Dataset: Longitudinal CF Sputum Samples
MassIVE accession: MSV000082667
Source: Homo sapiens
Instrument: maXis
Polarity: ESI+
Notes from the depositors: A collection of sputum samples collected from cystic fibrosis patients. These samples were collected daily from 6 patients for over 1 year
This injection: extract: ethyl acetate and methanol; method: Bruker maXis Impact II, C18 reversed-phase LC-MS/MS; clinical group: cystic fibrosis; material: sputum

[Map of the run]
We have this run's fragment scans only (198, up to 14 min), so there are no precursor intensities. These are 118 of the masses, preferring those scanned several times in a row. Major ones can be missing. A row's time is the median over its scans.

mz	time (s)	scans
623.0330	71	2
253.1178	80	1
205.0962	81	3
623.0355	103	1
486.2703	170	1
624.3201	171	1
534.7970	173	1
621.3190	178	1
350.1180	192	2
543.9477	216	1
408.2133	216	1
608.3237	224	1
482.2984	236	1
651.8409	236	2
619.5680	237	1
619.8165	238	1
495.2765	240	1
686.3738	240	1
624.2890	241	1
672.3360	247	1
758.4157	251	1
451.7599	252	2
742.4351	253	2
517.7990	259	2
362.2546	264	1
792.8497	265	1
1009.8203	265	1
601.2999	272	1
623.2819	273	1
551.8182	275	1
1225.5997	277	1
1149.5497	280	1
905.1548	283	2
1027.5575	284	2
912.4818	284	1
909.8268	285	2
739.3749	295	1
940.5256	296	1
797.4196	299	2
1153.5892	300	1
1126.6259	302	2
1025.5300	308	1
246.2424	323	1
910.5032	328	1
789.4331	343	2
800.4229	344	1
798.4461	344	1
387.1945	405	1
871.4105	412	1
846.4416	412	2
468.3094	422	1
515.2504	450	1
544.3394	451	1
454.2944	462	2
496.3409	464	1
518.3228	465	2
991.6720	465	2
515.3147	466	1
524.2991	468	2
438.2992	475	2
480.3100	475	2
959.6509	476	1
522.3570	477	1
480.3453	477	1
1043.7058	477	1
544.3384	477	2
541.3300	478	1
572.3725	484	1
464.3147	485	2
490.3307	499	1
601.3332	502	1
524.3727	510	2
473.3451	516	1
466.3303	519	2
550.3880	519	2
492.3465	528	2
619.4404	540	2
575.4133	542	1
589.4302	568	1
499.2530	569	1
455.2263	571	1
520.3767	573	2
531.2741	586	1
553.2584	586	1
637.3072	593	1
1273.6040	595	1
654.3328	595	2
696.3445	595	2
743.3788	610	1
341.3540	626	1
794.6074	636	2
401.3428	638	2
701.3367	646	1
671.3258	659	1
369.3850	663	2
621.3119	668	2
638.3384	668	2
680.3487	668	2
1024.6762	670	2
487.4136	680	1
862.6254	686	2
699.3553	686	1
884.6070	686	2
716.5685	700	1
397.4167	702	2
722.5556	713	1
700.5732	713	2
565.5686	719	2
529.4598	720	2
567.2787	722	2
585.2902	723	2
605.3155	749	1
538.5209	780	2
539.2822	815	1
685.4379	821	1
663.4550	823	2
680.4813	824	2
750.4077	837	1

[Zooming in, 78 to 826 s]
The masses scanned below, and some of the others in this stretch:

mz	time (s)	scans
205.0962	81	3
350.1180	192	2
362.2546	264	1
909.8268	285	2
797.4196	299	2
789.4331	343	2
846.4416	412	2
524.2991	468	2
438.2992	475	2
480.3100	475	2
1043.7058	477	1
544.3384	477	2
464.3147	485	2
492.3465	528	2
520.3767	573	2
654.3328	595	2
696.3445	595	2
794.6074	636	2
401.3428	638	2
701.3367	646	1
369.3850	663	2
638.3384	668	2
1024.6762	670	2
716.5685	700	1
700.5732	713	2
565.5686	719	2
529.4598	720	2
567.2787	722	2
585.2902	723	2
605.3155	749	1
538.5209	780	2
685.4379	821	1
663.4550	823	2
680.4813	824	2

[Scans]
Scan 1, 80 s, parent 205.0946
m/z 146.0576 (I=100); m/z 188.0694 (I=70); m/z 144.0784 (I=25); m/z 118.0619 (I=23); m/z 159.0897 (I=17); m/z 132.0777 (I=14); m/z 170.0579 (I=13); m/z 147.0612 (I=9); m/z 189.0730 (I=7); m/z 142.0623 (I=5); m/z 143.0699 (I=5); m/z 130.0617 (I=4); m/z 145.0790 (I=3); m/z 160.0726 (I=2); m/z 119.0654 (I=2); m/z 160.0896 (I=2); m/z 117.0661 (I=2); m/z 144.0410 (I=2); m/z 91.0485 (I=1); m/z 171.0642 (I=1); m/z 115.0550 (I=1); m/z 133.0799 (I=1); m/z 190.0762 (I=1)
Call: Neutral losses: H2O + NH3 to 170.0579, CH2O2 to 159.0897. Fragments with one fitting formula: 143.0699 C7H11O3+.

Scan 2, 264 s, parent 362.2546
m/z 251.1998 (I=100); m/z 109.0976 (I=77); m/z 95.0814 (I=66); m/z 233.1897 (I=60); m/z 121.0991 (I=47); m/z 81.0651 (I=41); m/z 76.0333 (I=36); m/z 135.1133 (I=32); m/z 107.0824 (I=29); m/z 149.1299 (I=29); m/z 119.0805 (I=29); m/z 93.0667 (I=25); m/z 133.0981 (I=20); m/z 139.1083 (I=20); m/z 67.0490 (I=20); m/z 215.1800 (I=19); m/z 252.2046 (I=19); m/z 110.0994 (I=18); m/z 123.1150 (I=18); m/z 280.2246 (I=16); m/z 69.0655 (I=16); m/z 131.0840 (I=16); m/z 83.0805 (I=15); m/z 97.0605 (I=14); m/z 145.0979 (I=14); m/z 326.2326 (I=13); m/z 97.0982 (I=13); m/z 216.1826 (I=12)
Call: Neutral losses: 2 H2O to 326.2326.

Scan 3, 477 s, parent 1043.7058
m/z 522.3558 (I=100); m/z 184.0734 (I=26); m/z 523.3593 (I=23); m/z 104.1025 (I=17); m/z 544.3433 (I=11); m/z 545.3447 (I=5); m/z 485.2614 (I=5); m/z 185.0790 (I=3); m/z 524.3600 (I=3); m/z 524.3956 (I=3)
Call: Composition C52H105N2O14P2+; not identified further. Some main peaks are unassigned, so the spectrum may be mixed.

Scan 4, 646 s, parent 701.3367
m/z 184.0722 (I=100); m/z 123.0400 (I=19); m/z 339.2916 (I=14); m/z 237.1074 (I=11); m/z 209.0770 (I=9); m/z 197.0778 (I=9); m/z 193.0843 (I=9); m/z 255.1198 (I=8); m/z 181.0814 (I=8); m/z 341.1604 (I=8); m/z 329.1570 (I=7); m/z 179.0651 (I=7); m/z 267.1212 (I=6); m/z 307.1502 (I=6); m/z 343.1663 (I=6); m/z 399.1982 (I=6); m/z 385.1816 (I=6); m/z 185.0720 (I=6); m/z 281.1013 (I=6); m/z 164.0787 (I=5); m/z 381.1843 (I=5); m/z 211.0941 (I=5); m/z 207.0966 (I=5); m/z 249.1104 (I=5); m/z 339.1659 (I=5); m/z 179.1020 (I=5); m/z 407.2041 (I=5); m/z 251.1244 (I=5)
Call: Formula candidates: C37H48F3N4O4S+ 0.31.

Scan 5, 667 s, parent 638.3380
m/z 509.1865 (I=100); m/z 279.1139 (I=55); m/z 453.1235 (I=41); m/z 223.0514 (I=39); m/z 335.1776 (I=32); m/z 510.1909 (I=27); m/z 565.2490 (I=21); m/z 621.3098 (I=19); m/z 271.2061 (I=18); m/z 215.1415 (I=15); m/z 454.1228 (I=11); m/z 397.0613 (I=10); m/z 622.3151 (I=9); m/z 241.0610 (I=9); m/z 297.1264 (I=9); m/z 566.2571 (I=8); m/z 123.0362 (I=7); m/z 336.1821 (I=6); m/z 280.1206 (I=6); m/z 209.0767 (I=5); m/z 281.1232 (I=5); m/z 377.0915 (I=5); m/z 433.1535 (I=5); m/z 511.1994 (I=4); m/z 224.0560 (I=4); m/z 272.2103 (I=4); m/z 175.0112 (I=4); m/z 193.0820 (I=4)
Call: Tentatively CC(C)(C)c1ccc(OP2OCC3(CO2)COP(=O)(Oc2ccc(C(C)(C)C)cc2C(C)(C)C)OC3)c(C(C)(C)C)c1 (C33H50O7P2, [M+NH4]+).
Structure candidates for C33H50O7P2 [M+NH4]+, most likely first:
0.52 CC(C)(C)c1ccc(OP2OCC3(CO2)COP(=O)(Oc2ccc(C(C)(C)C)cc2C(C)(C)C)OC3)c(C(C)(C)C)c1
0.48 none of these

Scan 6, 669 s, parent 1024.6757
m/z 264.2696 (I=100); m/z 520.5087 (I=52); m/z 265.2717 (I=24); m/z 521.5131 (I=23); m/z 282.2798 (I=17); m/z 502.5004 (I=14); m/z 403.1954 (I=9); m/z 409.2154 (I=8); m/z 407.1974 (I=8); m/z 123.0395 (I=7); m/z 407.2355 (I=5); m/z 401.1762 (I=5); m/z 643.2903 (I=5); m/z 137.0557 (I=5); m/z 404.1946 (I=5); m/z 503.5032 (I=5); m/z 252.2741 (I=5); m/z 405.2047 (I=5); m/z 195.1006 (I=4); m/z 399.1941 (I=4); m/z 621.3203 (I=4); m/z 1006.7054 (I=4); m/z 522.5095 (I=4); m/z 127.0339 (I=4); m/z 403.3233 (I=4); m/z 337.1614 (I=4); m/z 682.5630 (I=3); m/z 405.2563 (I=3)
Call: Fragment formulas: 409.2154 C29H29O2+, 407.2355 C30H31O+, 405.2047 C26H29O4+, 403.1954 C19H31O9+, 282.2798 C18H36NO+, 195.1006 C11H15O3+. Composition C52H98NO18+; not identified further.

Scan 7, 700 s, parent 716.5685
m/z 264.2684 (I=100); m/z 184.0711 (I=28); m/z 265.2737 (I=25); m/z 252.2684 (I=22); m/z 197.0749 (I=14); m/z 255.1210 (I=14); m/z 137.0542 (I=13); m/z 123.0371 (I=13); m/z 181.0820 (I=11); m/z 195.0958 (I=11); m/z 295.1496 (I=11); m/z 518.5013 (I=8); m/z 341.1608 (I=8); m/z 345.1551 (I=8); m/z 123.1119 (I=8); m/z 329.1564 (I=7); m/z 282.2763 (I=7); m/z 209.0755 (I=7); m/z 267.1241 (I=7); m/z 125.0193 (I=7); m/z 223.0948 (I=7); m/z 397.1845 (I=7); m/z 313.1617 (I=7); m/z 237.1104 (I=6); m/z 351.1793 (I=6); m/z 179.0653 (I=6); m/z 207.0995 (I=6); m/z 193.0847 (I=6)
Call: Probably HexCer 34:1;O3, C40H77NO9, as [M+H]+.

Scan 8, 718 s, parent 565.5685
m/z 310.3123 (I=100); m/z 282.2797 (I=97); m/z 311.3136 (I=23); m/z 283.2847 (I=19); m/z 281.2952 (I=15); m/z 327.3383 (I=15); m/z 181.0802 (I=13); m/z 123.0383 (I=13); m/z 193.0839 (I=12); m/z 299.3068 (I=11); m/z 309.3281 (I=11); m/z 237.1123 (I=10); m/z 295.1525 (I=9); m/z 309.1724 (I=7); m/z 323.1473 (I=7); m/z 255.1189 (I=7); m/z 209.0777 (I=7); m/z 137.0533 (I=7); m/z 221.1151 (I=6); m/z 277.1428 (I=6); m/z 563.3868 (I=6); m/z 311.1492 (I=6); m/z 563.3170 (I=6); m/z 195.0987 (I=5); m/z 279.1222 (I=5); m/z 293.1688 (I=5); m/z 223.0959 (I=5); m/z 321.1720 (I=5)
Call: Best ion formula, uncertain: C36H73N2O2+. This scan alone may not settle the call.

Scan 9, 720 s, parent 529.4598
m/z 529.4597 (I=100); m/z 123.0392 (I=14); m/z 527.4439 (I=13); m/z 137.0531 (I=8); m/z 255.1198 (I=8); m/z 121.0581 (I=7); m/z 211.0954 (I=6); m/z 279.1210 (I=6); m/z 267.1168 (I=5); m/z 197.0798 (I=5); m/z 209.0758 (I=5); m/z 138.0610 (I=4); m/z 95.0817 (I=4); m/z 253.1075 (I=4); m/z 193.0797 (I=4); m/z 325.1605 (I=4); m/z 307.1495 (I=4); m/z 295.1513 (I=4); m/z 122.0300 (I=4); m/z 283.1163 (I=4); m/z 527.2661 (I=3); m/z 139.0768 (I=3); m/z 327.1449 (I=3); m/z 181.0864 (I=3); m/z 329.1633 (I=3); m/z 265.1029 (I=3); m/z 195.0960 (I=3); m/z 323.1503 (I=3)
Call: Composition C33H62NaO3+; not identified further. Another ion of the same compound would help confirm this.

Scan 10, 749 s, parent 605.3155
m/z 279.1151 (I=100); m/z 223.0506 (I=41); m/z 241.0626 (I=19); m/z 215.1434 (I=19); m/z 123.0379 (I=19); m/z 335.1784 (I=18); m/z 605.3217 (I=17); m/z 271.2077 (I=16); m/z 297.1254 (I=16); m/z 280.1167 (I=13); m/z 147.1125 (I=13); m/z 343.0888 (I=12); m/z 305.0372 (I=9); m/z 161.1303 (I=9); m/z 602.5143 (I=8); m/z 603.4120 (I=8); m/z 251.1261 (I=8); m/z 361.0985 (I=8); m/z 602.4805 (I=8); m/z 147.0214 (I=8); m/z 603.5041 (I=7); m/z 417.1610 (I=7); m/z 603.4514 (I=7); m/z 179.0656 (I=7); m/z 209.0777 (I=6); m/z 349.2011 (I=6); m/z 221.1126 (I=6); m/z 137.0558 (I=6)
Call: Fragments: 279.1151 C15H20O3P+, 223.0506 C11H12O3P+, 215.1434 C15H19O+, 147.0214 C5H8O3P+. Tentatively Bis (2,4-di-tert-butylphenyl) pentaerythritol diphosphite, CC(C)(C)c1ccc(OP2OCC3(CO2)COP(Oc2ccc(C(C)(C)C)cc2C(C)(C)C)OC3)c(C(C)(C)C)c1 (C33H50O6P2, [M+H]+). Class: Benzene and substituted derivatives.
Structure candidates for C33H50O6P2 [M+H]+, most likely first:
0.65 Bis (2,4-di-tert-butylphenyl) pentaerythritol diphosphite, CC(C)(C)c1ccc(OP2OCC3(CO2)COP(Oc2ccc(C(C)(C)C)cc2C(C)(C)C)OC3)c(C(C)(C)C)c1
0.35 none of these

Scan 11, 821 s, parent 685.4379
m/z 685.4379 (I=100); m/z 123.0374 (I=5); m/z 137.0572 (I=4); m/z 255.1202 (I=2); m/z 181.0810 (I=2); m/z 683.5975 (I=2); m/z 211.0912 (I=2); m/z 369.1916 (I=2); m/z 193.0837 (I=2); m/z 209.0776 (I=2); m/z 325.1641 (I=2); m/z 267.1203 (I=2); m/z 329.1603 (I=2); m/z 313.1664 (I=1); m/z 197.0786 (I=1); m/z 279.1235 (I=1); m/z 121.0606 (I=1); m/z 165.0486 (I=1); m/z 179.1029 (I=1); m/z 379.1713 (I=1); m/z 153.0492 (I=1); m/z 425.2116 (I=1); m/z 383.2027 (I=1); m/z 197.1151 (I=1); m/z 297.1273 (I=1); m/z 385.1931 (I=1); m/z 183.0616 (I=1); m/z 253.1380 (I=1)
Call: Composition C42H63NaO4P+; not identified further. Another ion of the same compound would help confirm this.

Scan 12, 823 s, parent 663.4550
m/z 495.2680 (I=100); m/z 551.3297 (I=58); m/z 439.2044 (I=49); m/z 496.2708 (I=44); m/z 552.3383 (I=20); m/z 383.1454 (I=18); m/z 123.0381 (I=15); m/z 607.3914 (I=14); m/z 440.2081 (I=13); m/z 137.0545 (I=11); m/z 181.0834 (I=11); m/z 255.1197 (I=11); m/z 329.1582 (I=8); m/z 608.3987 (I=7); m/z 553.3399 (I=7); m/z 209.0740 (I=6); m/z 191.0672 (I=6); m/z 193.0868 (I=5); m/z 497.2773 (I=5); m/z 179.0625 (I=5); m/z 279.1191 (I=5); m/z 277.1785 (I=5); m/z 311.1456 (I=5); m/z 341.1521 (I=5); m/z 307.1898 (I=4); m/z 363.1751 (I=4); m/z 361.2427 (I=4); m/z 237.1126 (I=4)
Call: Tentatively Tris(2,4-di-tert-butylphenyl)phosphate, CC(C)(C)c1ccc(OP(=O)(Oc2ccc(C(C)(C)C)cc2C(C)(C)C)Oc2ccc(C(C)(C)C)cc2C(C)(C)C)c(C(C)(C)C)c1 (C42H63O4P, [M+H]+).

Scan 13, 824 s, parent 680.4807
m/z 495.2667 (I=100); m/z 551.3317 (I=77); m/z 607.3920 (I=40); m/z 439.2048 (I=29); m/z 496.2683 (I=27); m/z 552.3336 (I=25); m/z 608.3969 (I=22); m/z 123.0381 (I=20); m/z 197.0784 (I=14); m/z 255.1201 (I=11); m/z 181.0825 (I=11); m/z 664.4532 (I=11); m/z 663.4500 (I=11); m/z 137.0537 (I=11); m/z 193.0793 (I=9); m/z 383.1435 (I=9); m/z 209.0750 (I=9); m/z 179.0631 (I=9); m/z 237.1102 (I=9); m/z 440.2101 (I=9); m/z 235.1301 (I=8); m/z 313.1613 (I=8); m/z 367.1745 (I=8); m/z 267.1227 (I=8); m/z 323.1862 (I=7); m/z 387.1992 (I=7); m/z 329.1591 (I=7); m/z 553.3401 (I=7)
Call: Appears at about the same time as scan 12, and together they fit one molecule, C42H63O4P, as [M+H]+ there and [M+NH4]+ here. The ion is then C42H67NO4P+.

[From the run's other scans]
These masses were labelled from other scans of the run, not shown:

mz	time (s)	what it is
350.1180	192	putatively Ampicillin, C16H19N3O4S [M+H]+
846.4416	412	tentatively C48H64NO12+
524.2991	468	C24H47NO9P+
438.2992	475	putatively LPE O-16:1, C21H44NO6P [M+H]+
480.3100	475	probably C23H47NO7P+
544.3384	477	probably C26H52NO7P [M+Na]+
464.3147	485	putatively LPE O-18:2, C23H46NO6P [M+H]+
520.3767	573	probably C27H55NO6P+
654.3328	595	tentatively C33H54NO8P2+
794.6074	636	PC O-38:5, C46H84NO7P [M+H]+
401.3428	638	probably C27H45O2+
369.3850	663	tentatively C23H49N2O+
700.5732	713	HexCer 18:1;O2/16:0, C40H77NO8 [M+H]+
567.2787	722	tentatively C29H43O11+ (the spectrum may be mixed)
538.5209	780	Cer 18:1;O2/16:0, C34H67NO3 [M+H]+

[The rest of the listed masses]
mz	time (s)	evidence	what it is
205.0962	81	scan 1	unknown
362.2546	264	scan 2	unknown
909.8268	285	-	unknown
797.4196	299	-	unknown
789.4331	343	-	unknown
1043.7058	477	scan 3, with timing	probably [2M+H]+ of the molecule that gives 544.3384 (C26H52NO7P)
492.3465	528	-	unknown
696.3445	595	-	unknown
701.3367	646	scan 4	unknown
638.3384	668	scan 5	tentatively CC(C)(C)c1ccc(OP2OCC3(CO2)COP(=O)(Oc2ccc(C(C)(C)C)cc2C(C)(C)C)OC3)c(C(C)(C)C)c1, C33H50O7P2 [M+NH4]+, usually a lab contaminant
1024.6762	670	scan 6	probably C52H98NO18+
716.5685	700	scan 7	likely HexCer 34:1;O3, C40H77NO9 [M+H]+
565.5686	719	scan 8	tentatively C36H73N2O2+
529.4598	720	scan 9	probably C33H62NaO3+
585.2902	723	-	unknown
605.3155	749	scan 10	tentatively Bis (2,4-di-tert-butylphenyl) pentaerythritol diphosphite, C33H50O6P2 [M+H]+, usually a lab contaminant
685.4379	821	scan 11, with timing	probably [M+Na]+ of the molecule that gives 663.4550 (tentatively Tris(2,4-di-tert-butylphenyl)phosphate), usually a lab contaminant
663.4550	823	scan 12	tentatively Tris(2,4-di-tert-butylphenyl)phosphate, C42H63O4P [M+H]+, usually a lab contaminant
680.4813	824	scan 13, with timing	probably [M+NH4]+ of the molecule that gives 663.4550 (tentatively Tris(2,4-di-tert-butylphenyl)phosphate), usually a lab contaminant

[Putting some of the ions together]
- At 477 s, 2 masses probably come from one molecule, C26H52NO7P: 544.3384 [M+Na]+ and 1043.7058 [2M+H]+.
- At 823 s, 3 masses probably come from one molecule, tentatively Tris(2,4-di-tert-butylphenyl)phosphate (C42H63O4P), usually a lab contaminant: 663.4550 [M+H]+, 685.4379 [M+Na]+ and 680.4813 [M+NH4]+.